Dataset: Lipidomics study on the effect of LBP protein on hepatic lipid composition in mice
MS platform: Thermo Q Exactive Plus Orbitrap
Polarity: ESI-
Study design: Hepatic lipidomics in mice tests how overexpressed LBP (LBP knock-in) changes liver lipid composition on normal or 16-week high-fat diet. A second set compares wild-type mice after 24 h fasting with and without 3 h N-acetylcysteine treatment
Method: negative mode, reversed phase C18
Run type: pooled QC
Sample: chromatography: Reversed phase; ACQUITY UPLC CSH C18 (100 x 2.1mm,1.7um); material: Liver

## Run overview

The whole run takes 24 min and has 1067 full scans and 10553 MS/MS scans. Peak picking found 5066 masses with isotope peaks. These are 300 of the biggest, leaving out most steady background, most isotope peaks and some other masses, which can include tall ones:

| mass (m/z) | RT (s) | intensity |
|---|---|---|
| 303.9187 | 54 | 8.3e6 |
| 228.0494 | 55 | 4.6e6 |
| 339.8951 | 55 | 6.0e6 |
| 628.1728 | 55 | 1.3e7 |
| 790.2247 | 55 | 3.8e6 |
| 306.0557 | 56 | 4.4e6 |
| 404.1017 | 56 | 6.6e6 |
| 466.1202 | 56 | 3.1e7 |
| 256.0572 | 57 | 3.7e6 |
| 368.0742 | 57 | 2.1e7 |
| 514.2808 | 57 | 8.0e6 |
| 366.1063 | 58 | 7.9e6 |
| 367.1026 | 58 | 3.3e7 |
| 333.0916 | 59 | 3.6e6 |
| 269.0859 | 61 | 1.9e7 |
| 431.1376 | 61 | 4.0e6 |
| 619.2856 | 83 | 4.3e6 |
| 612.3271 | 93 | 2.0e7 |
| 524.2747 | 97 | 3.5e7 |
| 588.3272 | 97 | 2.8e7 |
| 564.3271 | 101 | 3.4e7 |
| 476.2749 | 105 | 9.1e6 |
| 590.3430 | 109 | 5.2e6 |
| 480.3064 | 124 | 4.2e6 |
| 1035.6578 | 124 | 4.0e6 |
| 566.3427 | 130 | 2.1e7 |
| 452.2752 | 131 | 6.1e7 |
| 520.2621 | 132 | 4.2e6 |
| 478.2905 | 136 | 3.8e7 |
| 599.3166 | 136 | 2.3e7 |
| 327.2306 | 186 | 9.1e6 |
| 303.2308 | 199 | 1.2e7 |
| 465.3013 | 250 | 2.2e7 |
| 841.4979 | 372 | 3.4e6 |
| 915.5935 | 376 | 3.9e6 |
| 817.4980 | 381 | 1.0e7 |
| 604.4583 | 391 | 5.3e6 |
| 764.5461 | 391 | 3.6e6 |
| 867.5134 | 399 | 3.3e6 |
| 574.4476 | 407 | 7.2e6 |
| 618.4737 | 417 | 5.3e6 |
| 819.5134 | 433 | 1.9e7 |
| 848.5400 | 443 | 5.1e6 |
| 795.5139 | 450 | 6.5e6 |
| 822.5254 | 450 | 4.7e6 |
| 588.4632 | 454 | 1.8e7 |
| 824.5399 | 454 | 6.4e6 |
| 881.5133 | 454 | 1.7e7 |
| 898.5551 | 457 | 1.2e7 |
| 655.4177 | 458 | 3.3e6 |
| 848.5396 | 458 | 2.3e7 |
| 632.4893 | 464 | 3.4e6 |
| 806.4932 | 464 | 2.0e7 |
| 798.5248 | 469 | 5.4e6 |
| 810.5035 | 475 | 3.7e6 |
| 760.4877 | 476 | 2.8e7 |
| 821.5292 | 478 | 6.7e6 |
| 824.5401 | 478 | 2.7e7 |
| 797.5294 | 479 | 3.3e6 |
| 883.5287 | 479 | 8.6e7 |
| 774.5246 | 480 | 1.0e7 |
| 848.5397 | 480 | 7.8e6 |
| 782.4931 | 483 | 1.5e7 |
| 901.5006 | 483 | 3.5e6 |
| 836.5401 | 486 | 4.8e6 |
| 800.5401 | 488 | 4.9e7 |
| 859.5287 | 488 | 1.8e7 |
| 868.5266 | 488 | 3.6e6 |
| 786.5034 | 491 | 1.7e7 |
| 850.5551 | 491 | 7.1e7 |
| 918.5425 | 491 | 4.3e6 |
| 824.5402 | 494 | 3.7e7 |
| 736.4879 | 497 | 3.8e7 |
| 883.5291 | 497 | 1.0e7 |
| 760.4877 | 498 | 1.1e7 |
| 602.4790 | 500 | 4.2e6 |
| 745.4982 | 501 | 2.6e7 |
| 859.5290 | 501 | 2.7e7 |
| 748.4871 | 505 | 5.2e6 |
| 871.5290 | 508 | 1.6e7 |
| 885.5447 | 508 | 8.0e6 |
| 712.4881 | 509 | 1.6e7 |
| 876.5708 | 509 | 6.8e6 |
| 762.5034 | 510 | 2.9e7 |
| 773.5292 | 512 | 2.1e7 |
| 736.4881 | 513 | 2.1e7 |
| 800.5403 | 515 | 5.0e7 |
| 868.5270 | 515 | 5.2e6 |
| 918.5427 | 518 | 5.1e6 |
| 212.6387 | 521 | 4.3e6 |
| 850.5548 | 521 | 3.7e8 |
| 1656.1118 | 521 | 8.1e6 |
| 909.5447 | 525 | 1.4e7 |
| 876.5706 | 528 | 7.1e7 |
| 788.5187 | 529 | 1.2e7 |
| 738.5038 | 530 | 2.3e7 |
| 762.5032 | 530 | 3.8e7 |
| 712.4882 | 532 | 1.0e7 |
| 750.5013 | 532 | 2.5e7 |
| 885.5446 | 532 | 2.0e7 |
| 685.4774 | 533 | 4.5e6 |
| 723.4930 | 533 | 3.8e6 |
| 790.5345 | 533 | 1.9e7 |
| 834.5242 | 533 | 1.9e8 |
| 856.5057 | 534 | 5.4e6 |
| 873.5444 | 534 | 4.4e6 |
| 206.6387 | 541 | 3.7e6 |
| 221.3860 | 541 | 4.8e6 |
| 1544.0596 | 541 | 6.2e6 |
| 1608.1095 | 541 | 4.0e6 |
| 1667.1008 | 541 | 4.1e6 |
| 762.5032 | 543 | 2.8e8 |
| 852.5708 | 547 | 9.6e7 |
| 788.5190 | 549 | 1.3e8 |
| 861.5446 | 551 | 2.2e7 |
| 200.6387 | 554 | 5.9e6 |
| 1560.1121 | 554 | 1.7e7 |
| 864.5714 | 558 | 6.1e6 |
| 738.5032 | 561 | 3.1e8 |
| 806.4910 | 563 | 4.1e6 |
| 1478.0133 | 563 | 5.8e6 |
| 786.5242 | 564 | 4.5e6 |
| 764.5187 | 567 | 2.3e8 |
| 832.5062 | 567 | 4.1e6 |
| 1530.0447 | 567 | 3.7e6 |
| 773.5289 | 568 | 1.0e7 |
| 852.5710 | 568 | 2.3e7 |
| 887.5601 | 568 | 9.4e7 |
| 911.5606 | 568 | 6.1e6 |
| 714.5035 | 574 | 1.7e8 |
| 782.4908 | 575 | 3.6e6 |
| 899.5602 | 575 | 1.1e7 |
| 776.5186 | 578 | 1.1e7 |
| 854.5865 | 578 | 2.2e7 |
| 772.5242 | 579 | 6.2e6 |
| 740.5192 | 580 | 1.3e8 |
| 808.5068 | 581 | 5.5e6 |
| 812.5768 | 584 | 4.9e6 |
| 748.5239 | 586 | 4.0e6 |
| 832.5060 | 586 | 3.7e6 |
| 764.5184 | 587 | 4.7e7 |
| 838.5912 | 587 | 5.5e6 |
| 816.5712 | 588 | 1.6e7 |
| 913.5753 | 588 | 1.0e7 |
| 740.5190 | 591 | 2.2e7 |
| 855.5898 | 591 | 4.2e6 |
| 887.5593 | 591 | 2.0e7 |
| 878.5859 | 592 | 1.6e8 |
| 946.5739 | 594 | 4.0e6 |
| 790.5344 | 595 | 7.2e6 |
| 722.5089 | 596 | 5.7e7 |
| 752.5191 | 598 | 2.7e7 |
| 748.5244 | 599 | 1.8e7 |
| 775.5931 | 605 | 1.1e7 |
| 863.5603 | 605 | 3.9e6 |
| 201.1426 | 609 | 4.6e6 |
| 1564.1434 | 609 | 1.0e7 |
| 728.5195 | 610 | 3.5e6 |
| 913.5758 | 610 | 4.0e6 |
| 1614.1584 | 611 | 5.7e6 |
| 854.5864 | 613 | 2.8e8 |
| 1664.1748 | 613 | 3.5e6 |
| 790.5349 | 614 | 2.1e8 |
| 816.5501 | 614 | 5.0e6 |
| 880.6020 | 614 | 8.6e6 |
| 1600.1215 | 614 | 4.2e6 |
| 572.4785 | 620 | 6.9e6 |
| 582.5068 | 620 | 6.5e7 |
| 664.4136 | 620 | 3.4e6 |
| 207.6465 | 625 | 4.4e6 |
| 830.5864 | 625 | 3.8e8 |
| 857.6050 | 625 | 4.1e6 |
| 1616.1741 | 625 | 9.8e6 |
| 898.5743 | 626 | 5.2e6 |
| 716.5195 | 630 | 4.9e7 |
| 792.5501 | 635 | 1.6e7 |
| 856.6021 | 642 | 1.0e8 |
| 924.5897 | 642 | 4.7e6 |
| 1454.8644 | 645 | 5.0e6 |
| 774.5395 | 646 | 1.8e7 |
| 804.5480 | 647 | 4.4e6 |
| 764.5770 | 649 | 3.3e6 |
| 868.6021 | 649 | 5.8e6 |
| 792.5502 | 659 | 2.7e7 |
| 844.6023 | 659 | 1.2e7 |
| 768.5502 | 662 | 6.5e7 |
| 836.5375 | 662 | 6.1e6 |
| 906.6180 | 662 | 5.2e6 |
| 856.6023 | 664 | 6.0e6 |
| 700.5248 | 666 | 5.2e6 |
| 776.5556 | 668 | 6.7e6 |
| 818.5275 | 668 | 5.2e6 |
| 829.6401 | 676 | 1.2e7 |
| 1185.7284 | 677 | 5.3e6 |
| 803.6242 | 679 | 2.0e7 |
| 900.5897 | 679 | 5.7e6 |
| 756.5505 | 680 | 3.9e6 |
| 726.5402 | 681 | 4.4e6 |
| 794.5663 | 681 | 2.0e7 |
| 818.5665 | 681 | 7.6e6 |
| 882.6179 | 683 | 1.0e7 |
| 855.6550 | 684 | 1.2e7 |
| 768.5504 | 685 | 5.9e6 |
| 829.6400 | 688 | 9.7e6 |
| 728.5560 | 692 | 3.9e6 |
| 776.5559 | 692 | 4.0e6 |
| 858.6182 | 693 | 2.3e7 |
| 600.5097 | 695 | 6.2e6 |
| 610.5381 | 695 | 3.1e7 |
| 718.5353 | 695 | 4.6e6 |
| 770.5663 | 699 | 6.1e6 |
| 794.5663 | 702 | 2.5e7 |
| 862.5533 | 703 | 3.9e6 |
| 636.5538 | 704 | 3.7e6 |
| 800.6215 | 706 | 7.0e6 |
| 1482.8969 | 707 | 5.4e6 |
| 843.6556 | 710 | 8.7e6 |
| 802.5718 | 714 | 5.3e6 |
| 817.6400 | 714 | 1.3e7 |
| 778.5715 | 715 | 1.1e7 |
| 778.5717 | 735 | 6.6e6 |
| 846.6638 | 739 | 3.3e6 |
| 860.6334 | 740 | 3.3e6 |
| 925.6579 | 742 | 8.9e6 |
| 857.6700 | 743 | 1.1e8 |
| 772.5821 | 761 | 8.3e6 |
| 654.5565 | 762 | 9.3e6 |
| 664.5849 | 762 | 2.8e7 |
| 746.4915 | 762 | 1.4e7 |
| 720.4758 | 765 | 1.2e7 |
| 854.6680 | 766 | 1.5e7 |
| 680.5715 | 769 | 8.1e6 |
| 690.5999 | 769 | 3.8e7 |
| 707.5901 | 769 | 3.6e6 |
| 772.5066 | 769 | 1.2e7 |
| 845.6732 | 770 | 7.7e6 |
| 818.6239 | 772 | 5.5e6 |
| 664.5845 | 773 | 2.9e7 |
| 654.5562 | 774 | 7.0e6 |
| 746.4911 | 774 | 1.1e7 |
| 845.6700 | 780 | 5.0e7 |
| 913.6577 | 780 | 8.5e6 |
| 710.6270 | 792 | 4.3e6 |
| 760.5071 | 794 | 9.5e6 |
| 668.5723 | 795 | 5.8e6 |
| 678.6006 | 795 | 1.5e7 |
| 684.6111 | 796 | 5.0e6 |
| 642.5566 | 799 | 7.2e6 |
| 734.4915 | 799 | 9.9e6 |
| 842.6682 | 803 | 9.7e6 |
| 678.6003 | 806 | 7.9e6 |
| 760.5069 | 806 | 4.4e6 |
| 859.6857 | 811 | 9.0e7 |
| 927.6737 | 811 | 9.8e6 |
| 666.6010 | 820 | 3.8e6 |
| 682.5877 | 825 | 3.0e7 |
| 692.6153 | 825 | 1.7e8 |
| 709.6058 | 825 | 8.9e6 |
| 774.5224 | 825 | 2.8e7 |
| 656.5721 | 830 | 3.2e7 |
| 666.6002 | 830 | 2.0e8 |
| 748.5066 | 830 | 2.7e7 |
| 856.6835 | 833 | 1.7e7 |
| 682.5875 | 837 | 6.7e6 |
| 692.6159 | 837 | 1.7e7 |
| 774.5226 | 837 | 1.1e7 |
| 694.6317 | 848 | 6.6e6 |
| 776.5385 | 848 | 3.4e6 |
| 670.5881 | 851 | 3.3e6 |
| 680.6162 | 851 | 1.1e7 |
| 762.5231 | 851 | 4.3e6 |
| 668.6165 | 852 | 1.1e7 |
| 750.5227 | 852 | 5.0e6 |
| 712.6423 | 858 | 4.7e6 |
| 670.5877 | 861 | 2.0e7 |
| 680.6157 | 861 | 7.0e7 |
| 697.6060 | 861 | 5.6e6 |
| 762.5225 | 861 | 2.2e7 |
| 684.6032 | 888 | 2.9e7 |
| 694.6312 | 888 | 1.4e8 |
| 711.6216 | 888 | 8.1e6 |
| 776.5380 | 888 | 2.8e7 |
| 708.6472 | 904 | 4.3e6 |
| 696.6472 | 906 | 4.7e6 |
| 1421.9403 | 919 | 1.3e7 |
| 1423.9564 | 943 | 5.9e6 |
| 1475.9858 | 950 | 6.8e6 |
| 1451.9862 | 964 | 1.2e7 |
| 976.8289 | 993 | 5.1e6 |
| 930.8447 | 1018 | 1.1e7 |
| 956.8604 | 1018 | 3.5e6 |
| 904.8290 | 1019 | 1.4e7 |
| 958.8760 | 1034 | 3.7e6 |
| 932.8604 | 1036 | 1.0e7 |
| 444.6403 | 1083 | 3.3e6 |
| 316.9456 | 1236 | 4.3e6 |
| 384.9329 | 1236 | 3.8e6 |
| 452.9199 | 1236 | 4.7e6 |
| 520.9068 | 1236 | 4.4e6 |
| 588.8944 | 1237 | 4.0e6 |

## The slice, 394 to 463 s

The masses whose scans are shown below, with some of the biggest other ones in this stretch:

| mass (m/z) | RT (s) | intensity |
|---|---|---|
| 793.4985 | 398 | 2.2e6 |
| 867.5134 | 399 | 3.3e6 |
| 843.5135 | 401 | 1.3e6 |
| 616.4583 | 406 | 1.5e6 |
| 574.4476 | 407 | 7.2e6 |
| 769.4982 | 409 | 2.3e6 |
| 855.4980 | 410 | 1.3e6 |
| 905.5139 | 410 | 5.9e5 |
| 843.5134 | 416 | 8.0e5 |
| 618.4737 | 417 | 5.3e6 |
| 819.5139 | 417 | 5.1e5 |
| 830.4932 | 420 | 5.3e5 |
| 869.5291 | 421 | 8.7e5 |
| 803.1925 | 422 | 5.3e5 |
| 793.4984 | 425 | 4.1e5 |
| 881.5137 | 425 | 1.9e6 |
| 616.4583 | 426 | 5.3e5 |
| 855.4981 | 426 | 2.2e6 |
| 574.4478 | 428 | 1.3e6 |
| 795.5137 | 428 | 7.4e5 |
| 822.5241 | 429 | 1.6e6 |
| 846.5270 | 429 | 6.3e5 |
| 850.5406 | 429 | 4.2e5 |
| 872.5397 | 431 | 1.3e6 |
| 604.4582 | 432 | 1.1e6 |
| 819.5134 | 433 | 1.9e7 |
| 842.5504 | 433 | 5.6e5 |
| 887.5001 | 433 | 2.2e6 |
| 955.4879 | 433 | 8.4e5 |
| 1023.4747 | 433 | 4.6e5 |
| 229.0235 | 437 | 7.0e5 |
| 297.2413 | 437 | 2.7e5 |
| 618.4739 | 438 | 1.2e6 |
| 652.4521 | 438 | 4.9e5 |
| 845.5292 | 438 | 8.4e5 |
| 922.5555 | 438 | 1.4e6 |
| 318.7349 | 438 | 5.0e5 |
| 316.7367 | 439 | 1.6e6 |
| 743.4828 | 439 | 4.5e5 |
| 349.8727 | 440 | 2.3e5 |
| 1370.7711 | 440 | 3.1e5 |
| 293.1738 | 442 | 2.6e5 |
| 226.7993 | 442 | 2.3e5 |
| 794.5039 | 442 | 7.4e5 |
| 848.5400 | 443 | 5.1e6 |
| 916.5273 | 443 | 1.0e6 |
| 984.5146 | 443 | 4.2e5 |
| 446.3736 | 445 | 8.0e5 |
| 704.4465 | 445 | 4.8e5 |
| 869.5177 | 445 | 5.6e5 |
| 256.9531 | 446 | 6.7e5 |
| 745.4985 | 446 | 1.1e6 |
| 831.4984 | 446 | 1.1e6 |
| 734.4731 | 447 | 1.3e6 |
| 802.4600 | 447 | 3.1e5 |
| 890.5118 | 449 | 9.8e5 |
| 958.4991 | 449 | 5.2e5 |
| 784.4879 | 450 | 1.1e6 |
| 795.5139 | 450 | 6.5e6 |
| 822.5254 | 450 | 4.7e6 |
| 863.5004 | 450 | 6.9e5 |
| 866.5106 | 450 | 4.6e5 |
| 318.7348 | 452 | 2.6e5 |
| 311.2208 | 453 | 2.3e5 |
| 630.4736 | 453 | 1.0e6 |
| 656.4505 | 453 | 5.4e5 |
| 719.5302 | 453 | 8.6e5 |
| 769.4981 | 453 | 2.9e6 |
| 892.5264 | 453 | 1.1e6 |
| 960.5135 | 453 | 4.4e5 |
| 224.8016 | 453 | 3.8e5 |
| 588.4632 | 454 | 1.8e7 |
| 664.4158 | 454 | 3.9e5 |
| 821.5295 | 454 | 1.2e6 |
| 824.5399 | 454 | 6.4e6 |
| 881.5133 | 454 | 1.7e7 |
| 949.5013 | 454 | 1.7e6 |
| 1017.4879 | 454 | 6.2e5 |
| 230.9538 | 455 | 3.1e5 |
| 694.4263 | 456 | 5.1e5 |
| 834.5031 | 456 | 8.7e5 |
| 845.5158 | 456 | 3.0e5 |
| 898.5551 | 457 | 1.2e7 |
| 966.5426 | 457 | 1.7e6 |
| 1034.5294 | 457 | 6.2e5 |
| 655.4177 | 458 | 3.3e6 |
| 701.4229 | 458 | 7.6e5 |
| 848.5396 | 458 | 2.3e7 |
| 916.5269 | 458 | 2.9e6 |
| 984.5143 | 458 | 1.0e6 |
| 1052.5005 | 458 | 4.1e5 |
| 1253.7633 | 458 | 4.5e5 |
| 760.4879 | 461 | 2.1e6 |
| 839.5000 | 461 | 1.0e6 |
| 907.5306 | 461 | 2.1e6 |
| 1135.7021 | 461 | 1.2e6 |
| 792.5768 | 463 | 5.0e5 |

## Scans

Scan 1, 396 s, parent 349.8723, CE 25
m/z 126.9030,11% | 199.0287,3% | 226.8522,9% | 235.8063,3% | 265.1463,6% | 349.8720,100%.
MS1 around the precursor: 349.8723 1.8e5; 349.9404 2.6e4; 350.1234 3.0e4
Reads as inorganic or metal-containing ion. Confidence 0.65.

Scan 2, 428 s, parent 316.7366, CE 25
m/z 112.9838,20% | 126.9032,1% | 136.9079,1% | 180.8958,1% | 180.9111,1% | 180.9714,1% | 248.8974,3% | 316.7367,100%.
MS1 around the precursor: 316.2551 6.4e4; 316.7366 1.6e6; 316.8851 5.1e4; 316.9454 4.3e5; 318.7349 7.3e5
Reads as inorganic or metal-containing ion. Confidence 0.80.

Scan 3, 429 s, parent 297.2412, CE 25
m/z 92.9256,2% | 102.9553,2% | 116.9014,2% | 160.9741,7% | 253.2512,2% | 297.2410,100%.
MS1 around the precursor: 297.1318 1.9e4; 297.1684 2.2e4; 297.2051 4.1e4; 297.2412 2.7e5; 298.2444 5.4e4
Tentative composition C18H33O3-. This scan alone may not settle the call.

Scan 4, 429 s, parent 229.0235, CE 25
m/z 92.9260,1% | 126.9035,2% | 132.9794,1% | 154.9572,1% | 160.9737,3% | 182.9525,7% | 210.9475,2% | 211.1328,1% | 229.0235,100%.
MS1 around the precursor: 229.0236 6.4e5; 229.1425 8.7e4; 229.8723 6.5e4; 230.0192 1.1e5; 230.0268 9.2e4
Reads as inorganic or metal-containing ion. Confidence 0.80.

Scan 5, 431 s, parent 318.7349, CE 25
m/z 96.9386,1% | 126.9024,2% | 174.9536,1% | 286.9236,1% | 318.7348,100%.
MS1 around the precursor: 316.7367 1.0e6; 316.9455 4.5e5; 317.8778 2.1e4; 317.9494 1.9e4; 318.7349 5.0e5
Reads as inorganic or metal-containing ion. Confidence 0.65.

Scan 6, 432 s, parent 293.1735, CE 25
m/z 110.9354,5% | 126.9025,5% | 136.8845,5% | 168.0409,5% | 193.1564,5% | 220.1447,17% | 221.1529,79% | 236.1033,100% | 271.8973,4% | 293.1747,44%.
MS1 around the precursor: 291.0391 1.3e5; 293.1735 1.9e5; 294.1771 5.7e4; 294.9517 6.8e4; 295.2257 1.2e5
Ion C17H25O4-, likely [M-H]- of C17H26O4; structure open. Confidence 0.97.
Annotated peaks: 293.1747 C17H25O4- precursor; 236.1033 C13H16O4-•; 221.1529 C14H21O2- loss of C3H4O2; 220.1447 C14H20O2-•
Structure candidates for C17H26O4 [M-H]-, most likely first: CC(C)(C)C1=CC(O)(CCC(=O)O)C=C(C(C)(C)C)C1=O, p=0.36; CCOC(=O)C1=CC(O)(C(C)(C)C)C(=O)C(C(C)(C)C)=C1, p=0.04; (3,5-ditert-butyl-4-hydroxyphenyl) 3-hydroxypropanoate, CC(C)(C)c1cc(OC(=O)CCO)cc(C(C)(C)C)c1O, p=0.04; not listed, p=0.56

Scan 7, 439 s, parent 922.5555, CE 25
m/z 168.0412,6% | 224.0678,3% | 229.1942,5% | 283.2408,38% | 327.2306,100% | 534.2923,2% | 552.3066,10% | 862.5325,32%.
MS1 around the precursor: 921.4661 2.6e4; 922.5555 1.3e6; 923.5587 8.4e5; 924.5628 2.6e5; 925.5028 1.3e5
PC 22:6_22:6, C52H80NO8P, [M+HCOO]-; phosphatidylcholine by its class-specific fragments.
Annotated peaks: 862.5325 C51H77NO8P- loss of C2H4O2; 327.2306 C22H31O2-; 283.2408 C21H31-; 229.1942 C17H25-; 168.0412 C4H11NO4P-

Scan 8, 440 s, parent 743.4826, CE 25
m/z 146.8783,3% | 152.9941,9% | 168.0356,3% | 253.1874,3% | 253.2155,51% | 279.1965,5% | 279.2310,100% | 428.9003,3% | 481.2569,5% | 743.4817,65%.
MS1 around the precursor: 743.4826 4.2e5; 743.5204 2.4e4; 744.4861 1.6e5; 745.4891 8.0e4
Lipid: PG 16:1_18:2 (C40H73O10P, [M-H]-).
Annotated peaks: 743.4817 C40H72O10P- precursor; 279.2310 C18H31O2-; 253.2155 C16H29O2-; 152.9941 C3H6O5P-

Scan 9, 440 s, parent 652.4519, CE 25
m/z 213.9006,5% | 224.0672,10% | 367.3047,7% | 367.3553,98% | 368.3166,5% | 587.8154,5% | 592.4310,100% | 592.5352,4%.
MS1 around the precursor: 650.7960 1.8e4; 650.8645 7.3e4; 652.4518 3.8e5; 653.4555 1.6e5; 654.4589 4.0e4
LPC 24:0, C32H66NO7P, [M+HCOO]-; lysophosphatidylcholine by its class-specific fragments.
Annotated peaks: 592.4310 C31H63NO7P- loss of C2H4O2; 367.3553 C24H47O2-; 224.0672 C7H15NO5P-

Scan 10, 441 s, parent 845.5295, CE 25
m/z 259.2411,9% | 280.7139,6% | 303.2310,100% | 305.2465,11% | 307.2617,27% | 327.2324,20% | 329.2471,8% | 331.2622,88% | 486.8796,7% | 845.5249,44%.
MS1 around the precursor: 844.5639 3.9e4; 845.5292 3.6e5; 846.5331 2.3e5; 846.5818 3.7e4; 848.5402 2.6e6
Composition C48H78O10P-; not identified further. Confidence 1.00. Likely class: Glycerophospholipids.
Annotated peaks: 845.5249 C48H78O10P- precursor; 331.2622 C22H35O2-; 329.2471 C22H33O2-; 307.2617 C20H35O2-; 305.2465 C20H33O2-; 303.2310 C20H31O2-; 259.2411 C19H31-

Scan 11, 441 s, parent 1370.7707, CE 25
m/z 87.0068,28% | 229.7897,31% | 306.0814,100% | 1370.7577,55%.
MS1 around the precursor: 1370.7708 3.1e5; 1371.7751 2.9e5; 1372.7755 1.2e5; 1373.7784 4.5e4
Tentatively CCCCCCCCCCCCCC=CC(O)C(COC1OC(CO)C(OC2OC(CO)C(OC3OC(CO)C(O)C(O)C3NC(C)=O)C(OC3(C(=O)O)CC(O)C(NC(=O)CO)C(C(O)C(O)CO)O3)C2O)C(O)C1O)NC(=O)CCCCCCCCCCCCCCC or a related isomer (C65H117N3O27, [M-H]-). Confidence 0.52. Likely class: Sphingolipids. This scan alone may not settle the call.
Annotated peaks: 1370.7577 C65H116N3O27- precursor; 306.0814 C11H16NO9-
Structure candidates for C65H117N3O27 [M-H]-, most likely first: CCCCCCCCCCCCCC=CC(O)C(COC1OC(CO)C(OC2OC(CO)C(OC3OC(CO)C(O)C(O)C3NC(C)=O)C(OC3(C(=O)O)CC(O)C(NC(=O)CO)C(C(O)C(O)CO)O3)C2O)C(O)C1O)NC(=O)CCCCCCCCCCCCCCC, p=0.35; not listed, p=0.65

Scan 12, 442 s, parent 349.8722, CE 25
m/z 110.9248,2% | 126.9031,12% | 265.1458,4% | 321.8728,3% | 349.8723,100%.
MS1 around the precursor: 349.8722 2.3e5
Reads as inorganic or metal-containing ion. This scan alone may not settle the call. Confidence 0.78.

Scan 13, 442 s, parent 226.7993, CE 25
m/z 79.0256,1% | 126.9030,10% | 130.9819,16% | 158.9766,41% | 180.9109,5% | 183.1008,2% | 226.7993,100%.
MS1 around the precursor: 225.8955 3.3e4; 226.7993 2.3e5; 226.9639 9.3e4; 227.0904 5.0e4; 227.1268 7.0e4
Reads as inorganic or metal-containing ion. Confidence 0.80.

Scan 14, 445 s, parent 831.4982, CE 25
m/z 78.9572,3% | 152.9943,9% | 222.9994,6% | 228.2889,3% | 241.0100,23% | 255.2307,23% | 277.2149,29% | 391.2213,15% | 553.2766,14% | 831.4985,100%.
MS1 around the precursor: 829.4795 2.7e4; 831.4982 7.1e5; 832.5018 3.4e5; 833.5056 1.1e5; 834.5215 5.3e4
The fragments point to phosphatidylinositol: PI 16:0_18:3, C43H77O13P, [M-H]-.
Annotated peaks: 831.4985 C43H76O13P- precursor; 391.2213 C19H36O6P-; 277.2149 C18H29O2-; 255.2307 C16H31O2-; 241.0100 C6H10O8P-; 222.9994 C6H8O7P-; 152.9943 C3H6O5P-

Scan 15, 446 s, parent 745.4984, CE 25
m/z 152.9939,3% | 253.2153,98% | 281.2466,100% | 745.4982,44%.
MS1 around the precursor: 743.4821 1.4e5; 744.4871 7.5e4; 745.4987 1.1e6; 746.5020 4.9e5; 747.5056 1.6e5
[M-H]- of PG 16:1_18:1, C40H75O10P (rule-based lipid annotation).
Annotated peaks: 745.4982 C40H74O10P- precursor; 281.2466 C18H33O2-; 253.2153 C16H29O2-

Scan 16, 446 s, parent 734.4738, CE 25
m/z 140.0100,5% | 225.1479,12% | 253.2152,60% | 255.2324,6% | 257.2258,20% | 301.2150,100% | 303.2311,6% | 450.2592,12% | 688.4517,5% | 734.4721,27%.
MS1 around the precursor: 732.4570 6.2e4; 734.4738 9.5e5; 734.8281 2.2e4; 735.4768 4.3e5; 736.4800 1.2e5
phosphatidylethanolamine; PE 16:1_20:5; C41H70NO8P; [M-H]-.
Annotated peaks: 734.4721 C41H69NO8P- precursor; 450.2592 C21H41NO7P-; 303.2311 C20H31O2-; 301.2150 C20H29O2-; 257.2258 C19H29-; 253.2152 C16H29O2-; 225.1479 C13H21O3-; 140.0100 C2H7NO4P-

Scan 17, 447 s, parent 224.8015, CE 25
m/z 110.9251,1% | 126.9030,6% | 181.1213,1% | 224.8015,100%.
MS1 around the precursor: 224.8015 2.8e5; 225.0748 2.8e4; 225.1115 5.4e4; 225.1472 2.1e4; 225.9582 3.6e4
Reads as inorganic or metal-containing ion. Confidence 0.80.

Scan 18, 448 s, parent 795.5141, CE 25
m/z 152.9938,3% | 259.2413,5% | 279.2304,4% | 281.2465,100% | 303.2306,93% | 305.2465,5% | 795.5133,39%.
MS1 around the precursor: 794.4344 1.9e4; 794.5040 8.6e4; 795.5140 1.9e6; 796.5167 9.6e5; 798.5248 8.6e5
Fragments are those of a phosphatidylglycerol (or its isomer BMP). Mass fits PG 18:1_20:4, C44H77O10P, as [M-H]-.
Annotated peaks: 795.5133 C44H76O10P- precursor; 305.2465 C20H33O2-; 303.2306 C20H31O2-; 281.2465 C18H33O2-; 259.2413 C19H31-

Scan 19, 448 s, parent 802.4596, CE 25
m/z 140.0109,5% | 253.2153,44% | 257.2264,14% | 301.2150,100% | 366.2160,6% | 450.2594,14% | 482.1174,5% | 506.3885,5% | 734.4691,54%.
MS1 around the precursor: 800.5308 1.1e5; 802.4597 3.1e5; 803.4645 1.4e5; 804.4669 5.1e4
Comes out with scan 16, and the two masses fit one molecule, C41H70NO8P, as [M-H]- there and [M-H+HCOONa]- here. A weak lead: PE 36:6, C41H70NO8P, [M-H+HCOONa]-. This ion alone may not settle the call. Confidence 0.54.
Annotated peaks: 366.2160 C18H34NNaO3P-; 301.2150 C20H29O2-; 257.2264 C19H29-; 253.2153 C16H29O2-

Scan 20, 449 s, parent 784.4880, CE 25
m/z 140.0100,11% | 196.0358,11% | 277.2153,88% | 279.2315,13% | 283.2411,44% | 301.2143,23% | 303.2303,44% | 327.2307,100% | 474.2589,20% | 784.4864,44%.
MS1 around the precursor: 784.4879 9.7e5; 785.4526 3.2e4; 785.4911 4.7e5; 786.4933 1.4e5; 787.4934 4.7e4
PE 18:3_22:6, C45H72NO8P, [M-H]-; phosphatidylethanolamine by its class-specific fragments.
Annotated peaks: 784.4864 C45H71NO8P- precursor; 474.2589 C23H41NO7P-; 327.2307 C22H31O2-; 303.2303 C20H31O2-; 301.2143 C20H29O2-; 283.2411 C21H31-; 279.2315 C18H31O2-; 277.2153 C18H29O2-; 196.0358 C5H11NO5P-; 140.0100 C2H7NO4P-

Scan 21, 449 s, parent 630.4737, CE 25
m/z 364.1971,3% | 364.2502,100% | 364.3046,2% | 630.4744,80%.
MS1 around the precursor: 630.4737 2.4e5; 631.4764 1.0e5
Formula candidates: C35H68NO6S-, score 0.54. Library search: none.

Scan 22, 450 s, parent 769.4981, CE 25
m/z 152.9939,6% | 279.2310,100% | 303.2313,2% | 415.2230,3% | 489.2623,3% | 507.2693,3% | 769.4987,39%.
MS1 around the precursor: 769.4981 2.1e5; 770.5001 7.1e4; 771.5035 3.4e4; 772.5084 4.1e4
[M-H]- of PG 18:2_18:2, C42H75O10P (rule-based lipid annotation).
Annotated peaks: 769.4987 C42H74O10P- precursor; 279.2310 C18H31O2-; 152.9939 C3H6O5P-

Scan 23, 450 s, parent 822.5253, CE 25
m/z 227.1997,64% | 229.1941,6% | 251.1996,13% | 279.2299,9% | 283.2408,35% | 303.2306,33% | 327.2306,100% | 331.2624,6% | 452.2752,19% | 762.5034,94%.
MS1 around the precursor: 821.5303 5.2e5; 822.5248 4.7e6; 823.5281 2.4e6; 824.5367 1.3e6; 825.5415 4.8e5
phosphatidylcholine; PC 14:0_22:6; C44H76NO8P; [M+HCOO]-.
Annotated peaks: 762.5034 C43H73NO8P- loss of C2H4O2; 452.2752 C21H43NO7P-; 331.2624 C22H35O2-; 327.2306 C22H31O2-; 303.2306 C20H31O2-; 283.2408 C21H31-; 279.2299 C18H31O2-; 251.1996 C16H27O2-; 229.1941 C17H25-; 227.1997 C14H27O2-

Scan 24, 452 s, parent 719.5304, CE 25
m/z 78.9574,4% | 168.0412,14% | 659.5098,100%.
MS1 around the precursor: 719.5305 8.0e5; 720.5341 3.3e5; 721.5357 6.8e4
Fragments are those of a sphingomyelin. Mass fits SM 32:1;O2, C37H75N2O6P, as [M+HCOO]-.
Annotated peaks: 659.5098 C36H72N2O6P- loss of C2H4O2; 168.0412 C4H11NO4P-

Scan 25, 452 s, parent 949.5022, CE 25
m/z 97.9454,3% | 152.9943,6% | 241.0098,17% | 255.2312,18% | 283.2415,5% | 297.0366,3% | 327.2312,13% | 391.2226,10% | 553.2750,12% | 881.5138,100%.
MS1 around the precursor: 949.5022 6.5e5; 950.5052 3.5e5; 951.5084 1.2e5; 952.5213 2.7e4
Probably PI 38:6, C47H79O13P, as [M-H+HCOONa]-. This ion alone may not settle the call. Confidence 0.78.
Annotated peaks: 881.5138 C47H78O13P- loss of CHNaO2; 327.2312 C22H31O2-; 283.2415 C21H31-; 255.2312 C16H31O2-

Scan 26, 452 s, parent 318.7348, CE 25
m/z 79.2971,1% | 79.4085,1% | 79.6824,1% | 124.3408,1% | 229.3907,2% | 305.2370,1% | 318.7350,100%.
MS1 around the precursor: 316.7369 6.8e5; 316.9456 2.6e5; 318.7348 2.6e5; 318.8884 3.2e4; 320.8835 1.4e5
Reads as inorganic or metal-containing ion. This scan alone may not settle the call. Confidence 0.78.

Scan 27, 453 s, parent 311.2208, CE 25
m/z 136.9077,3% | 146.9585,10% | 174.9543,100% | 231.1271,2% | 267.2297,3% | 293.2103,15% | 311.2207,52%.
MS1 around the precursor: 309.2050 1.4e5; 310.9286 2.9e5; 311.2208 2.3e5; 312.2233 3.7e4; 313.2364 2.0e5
Tentative composition C18H31O4-. Some main peaks are unassigned, so the spectrum may be mixed. The spectrum may be mixed.

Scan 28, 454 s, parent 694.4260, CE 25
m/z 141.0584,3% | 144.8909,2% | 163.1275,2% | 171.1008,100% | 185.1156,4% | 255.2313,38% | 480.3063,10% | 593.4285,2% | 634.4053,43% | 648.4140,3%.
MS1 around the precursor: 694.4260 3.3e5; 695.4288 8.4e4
Lipid PC 25:1;O (C33H64NO9P, [M+HCOO]-); chains and positions are not fixed. Confidence 0.99.
Annotated peaks: 634.4053 C32H61NO9P- loss of C2H4O2; 480.3063 C23H47NO7P-; 255.2313 C16H31O2-; 171.1008 C9H15O3-

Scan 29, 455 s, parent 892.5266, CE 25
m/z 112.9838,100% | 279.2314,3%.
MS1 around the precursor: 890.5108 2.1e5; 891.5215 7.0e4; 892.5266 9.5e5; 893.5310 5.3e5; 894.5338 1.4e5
Composition C46H80NNaO12P-; not identified further. This ion alone may not settle the call. Confidence 0.96.
Annotated peaks: 112.9838 C2H2NaO4-

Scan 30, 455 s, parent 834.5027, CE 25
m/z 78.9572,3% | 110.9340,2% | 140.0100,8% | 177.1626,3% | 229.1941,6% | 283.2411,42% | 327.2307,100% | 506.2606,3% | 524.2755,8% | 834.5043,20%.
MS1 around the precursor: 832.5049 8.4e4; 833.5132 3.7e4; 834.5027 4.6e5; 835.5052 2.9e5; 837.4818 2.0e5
[M-H]- of PE 22:6_22:6, C49H74NO8P (rule-based lipid annotation).
Annotated peaks: 834.5043 C49H73NO8P- precursor; 327.2307 C22H31O2-; 283.2411 C21H31-; 229.1941 C17H25-; 140.0100 C2H7NO4P-

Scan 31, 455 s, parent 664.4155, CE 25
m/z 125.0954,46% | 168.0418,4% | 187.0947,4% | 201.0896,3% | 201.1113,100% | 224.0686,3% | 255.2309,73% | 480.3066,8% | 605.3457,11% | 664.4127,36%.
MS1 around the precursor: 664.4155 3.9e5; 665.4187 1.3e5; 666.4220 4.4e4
Ion C33H63NO10P-, likely [M-H]- of C33H64NO10P; structure open. Confidence 0.99. Likely class: Glycerophospholipids.
Annotated peaks: 664.4127 C33H63NO10P- precursor; 480.3066 C23H47NO7P-; 255.2309 C16H31O2-; 201.1113 C10H17O4-; 168.0418 C4H11NO4P-; 125.0954 C8H13O-

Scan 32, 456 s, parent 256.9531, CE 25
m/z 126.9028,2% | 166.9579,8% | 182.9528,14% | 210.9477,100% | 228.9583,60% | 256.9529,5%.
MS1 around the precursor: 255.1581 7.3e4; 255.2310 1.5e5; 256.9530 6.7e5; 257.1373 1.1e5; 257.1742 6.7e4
Reads as inorganic or metal-containing ion. Confidence 0.80.

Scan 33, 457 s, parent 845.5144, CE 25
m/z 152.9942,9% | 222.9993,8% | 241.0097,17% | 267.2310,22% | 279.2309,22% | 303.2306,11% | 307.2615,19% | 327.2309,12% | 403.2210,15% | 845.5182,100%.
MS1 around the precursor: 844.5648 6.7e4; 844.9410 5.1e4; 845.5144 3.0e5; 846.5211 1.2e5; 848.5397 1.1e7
phosphatidylinositol; PI 17:1_18:2; C44H79O13P; [M-H]-.
Annotated peaks: 845.5182 C44H78O13P- precursor; 327.2309 C22H31O2-; 307.2615 C20H35O2-; 303.2306 C20H31O2-; 279.2309 C18H31O2-; 267.2310 C17H31O2-; 241.0097 C6H10O8P-; 222.9993 C6H8O7P-; 152.9942 C3H6O5P-

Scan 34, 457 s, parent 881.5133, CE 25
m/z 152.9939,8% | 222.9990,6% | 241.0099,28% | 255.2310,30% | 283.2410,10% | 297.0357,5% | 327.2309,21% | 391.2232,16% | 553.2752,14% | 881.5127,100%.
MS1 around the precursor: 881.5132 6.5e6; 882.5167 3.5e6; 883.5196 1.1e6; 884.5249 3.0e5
Comes out with scan 25, and together they fit one molecule, C47H79O13P, as [M-H+HCOONa]- there and [M-H]- here. Lipid: PI 16:0_22:6 (C47H79O13P, [M-H]-).
Annotated peaks: 881.5127 C47H78O13P- precursor; 553.2752 C25H46O11P-; 391.2232 C19H36O6P-; 327.2309 C22H31O2-; 297.0357 C9H14O9P-; 283.2410 C21H31-; 255.2310 C16H31O2-; 241.0099 C6H10O8P-; 222.9990 C6H8O7P-; 152.9939 C3H6O5P-

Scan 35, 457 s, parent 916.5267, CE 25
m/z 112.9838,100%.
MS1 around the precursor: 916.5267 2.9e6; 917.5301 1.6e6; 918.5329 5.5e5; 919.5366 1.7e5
Composition C48H80NNaO12P-; not identified further. This ion alone may not settle the call. Confidence 0.98.
Annotated peaks: 112.9838 C2H2NaO4-

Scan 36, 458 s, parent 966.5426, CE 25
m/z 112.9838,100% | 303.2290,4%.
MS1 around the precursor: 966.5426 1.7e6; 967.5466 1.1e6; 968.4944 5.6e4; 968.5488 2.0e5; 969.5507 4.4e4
Composition C52H82NNaO12P-; not identified further. This ion alone may not settle the call. Confidence 0.94.
Annotated peaks: 303.2290 C18H32NaO2-; 112.9838 C2H2NaO4-

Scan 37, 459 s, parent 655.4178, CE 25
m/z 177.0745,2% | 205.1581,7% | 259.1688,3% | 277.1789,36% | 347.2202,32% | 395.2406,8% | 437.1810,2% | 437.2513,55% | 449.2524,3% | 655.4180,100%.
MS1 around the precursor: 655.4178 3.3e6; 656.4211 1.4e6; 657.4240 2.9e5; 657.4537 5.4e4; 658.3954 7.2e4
Tentatively CC(C)(C)c1cc(CCC(=O)OCC(CO)(CO)COC(=O)CCc2cc(C(C)(C)C)c(O)c(C(C)(C)C)c2)cc(C(C)(C)C)c1O or a related isomer (C39H60O8, [M-H]-). Confidence 0.53. Likely class: Benzene and substituted derivatives.
Annotated peaks: 655.4180 C39H59O8- precursor; 449.2524 C25H37O7-; 437.2513 C24H37O7-; 395.2406 C22H35O6-; 347.2202 C21H31O4-; 277.1789 C17H25O3-; 259.1688 C17H23O2-; 205.1581 C14H21O-
Structure candidates for C39H60O8 [M-H]-, most likely first: CC(C)(C)c1cc(CCC(=O)OCC(CO)(CO)COC(=O)CCc2cc(C(C)(C)C)c(O)c(C(C)(C)C)c2)cc(C(C)(C)C)c1O, p=0.38; not listed, p=0.62

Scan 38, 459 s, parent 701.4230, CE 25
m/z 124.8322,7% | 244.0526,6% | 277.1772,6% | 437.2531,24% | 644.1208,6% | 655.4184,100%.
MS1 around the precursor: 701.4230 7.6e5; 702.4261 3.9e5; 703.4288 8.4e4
Appears at about the same time as scan 37, and the two masses fit one molecule, C39H60O8, as [M-H]- there and [M+HCOO]- here. The ion is then C40H61O10-.
Annotated peaks: 655.4184 C39H59O8- loss of CH2O2

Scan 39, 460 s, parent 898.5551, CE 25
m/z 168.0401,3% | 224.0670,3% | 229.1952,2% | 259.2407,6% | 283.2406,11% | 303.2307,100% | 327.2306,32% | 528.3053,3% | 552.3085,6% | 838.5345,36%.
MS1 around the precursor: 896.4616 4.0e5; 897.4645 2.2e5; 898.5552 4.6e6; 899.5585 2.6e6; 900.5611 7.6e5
PC 20:4_22:6, C50H80NO8P, [M+HCOO]-; phosphatidylcholine by its class-specific fragments.
Annotated peaks: 838.5345 C49H77NO8P- loss of C2H4O2; 327.2306 C22H31O2-; 303.2307 C20H31O2-; 283.2406 C21H31-; 259.2407 C19H31-

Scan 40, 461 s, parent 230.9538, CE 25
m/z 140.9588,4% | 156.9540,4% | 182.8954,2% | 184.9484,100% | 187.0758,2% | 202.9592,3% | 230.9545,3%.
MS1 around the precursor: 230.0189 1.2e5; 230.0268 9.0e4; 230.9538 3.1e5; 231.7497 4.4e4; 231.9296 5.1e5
Reads as inorganic or metal-containing ion. Confidence 0.80.

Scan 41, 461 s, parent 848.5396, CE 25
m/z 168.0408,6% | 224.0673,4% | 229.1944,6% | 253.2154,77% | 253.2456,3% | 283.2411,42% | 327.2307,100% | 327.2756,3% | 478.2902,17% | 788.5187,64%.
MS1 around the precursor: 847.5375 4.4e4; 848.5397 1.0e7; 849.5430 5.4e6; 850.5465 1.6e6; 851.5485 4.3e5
phosphatidylcholine; PC 16:1_22:6; C46H78NO8P; [M+HCOO]-.
Annotated peaks: 788.5187 C45H75NO8P- loss of C2H4O2; 478.2902 C23H45NO7P-; 327.2307 C22H31O2-; 283.2411 C21H31-; 253.2154 C16H29O2-; 229.1944 C17H25-; 168.0408 C4H11NO4P-

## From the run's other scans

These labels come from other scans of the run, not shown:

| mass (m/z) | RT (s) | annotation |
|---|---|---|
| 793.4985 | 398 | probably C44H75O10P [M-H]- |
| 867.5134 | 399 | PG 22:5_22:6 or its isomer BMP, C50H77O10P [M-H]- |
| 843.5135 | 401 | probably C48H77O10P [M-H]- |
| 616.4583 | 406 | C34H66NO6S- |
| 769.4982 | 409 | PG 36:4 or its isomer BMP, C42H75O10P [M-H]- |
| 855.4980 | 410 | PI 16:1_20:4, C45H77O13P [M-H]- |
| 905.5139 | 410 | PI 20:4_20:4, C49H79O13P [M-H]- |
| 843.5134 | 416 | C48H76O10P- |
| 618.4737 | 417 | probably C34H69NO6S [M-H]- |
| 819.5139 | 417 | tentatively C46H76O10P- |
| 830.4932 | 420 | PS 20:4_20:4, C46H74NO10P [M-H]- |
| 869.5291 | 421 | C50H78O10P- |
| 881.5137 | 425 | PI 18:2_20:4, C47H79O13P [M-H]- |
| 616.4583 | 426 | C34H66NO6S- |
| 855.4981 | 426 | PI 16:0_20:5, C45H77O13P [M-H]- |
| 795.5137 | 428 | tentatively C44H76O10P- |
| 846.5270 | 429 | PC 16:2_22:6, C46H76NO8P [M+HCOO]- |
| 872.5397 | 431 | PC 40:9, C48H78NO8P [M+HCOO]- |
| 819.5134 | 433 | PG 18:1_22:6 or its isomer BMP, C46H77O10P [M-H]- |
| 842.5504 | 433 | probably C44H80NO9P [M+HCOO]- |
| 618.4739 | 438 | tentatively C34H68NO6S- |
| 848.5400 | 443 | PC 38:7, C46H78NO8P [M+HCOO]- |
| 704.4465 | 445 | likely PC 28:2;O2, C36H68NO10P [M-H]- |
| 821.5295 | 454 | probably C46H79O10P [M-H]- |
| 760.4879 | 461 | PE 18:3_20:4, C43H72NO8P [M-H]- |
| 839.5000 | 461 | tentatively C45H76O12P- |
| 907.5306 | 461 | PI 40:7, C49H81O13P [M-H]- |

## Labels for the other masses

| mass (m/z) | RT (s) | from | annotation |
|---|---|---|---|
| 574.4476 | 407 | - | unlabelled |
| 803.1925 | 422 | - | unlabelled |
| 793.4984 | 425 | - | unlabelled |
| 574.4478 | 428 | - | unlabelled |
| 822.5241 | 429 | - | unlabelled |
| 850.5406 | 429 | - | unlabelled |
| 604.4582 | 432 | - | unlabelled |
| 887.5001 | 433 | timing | probably [M-H+HCOONa]- of the molecule that gives 819.5134 (PG 18:1_22:6 or its isomer BMP) |
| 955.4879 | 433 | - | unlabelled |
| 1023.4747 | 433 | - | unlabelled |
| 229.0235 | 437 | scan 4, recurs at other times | probably an inorganic or metal-containing ion (perhaps background, or a peak's tail) |
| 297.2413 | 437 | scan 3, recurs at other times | tentatively C18H33O3- (perhaps background, or a peak's tail) |
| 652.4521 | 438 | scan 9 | LPC 24:0, C32H66NO7P [M+HCOO]- |
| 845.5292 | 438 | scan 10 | C48H78O10P- |
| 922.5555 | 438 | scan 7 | PC 22:6_22:6, C52H80NO8P [M+HCOO]- |
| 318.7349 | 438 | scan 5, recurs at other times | probably an inorganic or metal-containing ion (perhaps background, or a peak's tail) |
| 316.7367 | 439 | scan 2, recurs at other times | probably an inorganic or metal-containing ion (perhaps background, or a peak's tail) |
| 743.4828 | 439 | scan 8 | PG 16:1_18:2 or its isomer BMP, C40H73O10P [M-H]- |
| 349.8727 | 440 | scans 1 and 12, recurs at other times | probably an inorganic or metal-containing ion (perhaps background, or a peak's tail) |
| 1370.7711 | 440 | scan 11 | tentatively CCCCCCCCCCCCCC=CC(O)C(COC1OC(CO)C(OC2OC(CO)C(OC3OC(CO)C(O)C(O)C3NC(C)=O)C(OC3(C(=O)O)CC(O)C(NC(=O)CO)C(C(O)C(O)CO)O3)C2O)C(O)C1O)NC(=O)CCCCCCCCCCCCCCC or an isomer, C65H117N3O27 [M-H]- |
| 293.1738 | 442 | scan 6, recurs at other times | probably C17H26O4 [M-H]- (perhaps background, or a peak's tail) |
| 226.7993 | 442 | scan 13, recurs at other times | probably an inorganic or metal-containing ion (perhaps background, or a peak's tail) |
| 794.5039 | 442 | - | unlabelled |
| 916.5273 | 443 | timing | probably [M+HCOO+HCOONa]- of the molecule that gives 848.5400 (PC 38:7) |
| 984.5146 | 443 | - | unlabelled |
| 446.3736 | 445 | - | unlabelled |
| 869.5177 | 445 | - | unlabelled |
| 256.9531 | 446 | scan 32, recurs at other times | probably an inorganic or metal-containing ion (perhaps background, or a peak's tail) |
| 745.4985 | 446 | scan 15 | PG 16:1_18:1 or its isomer BMP, C40H75O10P [M-H]- |
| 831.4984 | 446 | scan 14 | PI 16:0_18:3, C43H77O13P [M-H]- |
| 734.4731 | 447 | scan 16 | PE 16:1_20:5, C41H70NO8P [M-H]- |
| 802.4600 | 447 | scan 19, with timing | probably [M-H+HCOONa]- of the molecule that gives 734.4731 (PE 16:1_20:5) |
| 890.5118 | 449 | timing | probably [M+HCOO+HCOONa]- of the molecule that gives 822.5254 (PC 14:0_22:6) |
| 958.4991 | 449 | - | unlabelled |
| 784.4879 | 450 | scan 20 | PE 18:3_22:6, C45H72NO8P [M-H]- |
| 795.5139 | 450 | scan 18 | PG 18:1_20:4 or its isomer BMP, C44H77O10P [M-H]- |
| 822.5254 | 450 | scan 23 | PC 14:0_22:6, C44H76NO8P [M+HCOO]- |
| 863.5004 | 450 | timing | probably [M-H+HCOONa]- of the molecule that gives 795.5139 (PG 18:1_20:4 or its isomer BMP) |
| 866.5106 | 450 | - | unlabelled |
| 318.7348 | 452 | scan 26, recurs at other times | probably an inorganic or metal-containing ion (perhaps background, or a peak's tail) |
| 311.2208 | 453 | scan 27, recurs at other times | tentatively C18H31O4- (the spectrum may be mixed) (perhaps background, or a peak's tail) |
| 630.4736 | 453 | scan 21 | unlabelled |
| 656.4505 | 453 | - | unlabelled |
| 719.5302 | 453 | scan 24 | SM 32:1;O2, C37H75N2O6P [M+HCOO]- |
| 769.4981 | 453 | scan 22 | PG 18:2_18:2 or its isomer BMP, C42H75O10P [M-H]- |
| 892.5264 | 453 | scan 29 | probably C46H80NNaO12P- |
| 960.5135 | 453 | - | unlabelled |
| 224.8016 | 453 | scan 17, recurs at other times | probably an inorganic or metal-containing ion (perhaps background, or a peak's tail) |
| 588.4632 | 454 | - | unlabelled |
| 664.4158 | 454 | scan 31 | probably C33H64NO10P [M-H]- |
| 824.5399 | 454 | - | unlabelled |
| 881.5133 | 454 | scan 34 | PI 16:0_22:6, C47H79O13P [M-H]- |
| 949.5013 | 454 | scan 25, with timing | probably [M-H+HCOONa]- of the molecule that gives 881.5133 (PI 16:0_22:6) |
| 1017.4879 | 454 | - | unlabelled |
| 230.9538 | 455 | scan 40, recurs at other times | probably an inorganic or metal-containing ion (perhaps background, or a peak's tail) |
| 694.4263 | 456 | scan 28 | PC 25:1;O, C33H64NO9P [M+HCOO]- |
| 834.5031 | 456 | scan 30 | PE 22:6_22:6, C49H74NO8P [M-H]- |
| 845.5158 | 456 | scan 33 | PI 17:1_18:2, C44H79O13P [M-H]- |
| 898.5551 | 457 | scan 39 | PC 20:4_22:6, C50H80NO8P [M+HCOO]- |
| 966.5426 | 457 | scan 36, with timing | probably [M+HCOO+HCOONa]- of the molecule that gives 898.5551 (PC 20:4_22:6) |
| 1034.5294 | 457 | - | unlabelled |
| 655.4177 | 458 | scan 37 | tentatively CC(C)(C)c1cc(CCC(=O)OCC(CO)(CO)COC(=O)CCc2cc(C(C)(C)C)c(O)c(C(C)(C)C)c2)cc(C(C)(C)C)c1O or an isomer, C39H60O8 [M-H]-, usually a lab contaminant |
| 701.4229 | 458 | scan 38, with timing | probably [M+HCOO]- of the molecule that gives 655.4177 (C39H60O8), usually a lab contaminant |
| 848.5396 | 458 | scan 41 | PC 16:1_22:6, C46H78NO8P [M+HCOO]- |
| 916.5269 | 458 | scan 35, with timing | probably [M+HCOO+HCOONa]- of the molecule that gives 848.5396 (PC 16:1_22:6) |
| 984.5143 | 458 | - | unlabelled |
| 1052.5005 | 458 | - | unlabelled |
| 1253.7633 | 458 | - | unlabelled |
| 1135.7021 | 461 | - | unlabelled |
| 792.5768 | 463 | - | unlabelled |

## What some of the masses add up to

- At 433 s, 2 masses probably come from one molecule, PG 18:1_22:6 or its isomer BMP (C46H77O10P): 819.5134 [M-H]- and 887.5001 [M-H+HCOONa]-.
- At 443 s, 2 masses probably come from one molecule, PC 38:7 (C46H78NO8P): 848.5400 [M+HCOO]- and 916.5273 [M+HCOO+HCOONa]-.
- At 447 s, 2 masses probably come from one molecule, PE 16:1_20:5 (C41H70NO8P): 734.4731 [M-H]- and 802.4600 [M-H+HCOONa]-.
- At 450 s, 2 masses probably come from one molecule, PG 18:1_20:4 or its isomer BMP (C44H77O10P): 795.5139 [M-H]- and 863.5004 [M-H+HCOONa]-.
- At 450 s, 2 masses probably come from one molecule, PC 14:0_22:6 (C44H76NO8P): 822.5254 [M+HCOO]- and 890.5118 [M+HCOO+HCOONa]-.
- At 454 s, 2 masses probably come from one molecule, PI 16:0_22:6 (C47H79O13P): 881.5133 [M-H]- and 949.5013 [M-H+HCOONa]-.
- At 457 s, 2 masses probably come from one molecule, PC 20:4_22:6 (C50H80NO8P): 898.5551 [M+HCOO]- and 966.5426 [M+HCOO+HCOONa]-.
- At 458 s, 2 masses probably come from one molecule, PC 16:1_22:6 (C46H78NO8P): 848.5396 [M+HCOO]- and 916.5269 [M+HCOO+HCOONa]-.
- At 458 s, 2 masses probably come from one molecule, tentatively CC(C)(C)c1cc(CCC(=O)OCC(CO)(CO)COC(=O)CCc2cc(C(C)(C)C)c(O)c(C(C)(C)C)c2)cc(C(C)(C)C)c1O or an isomer (C39H60O8), usually a lab contaminant: 655.4177 [M-H]- and 701.4229 [M+HCOO]-.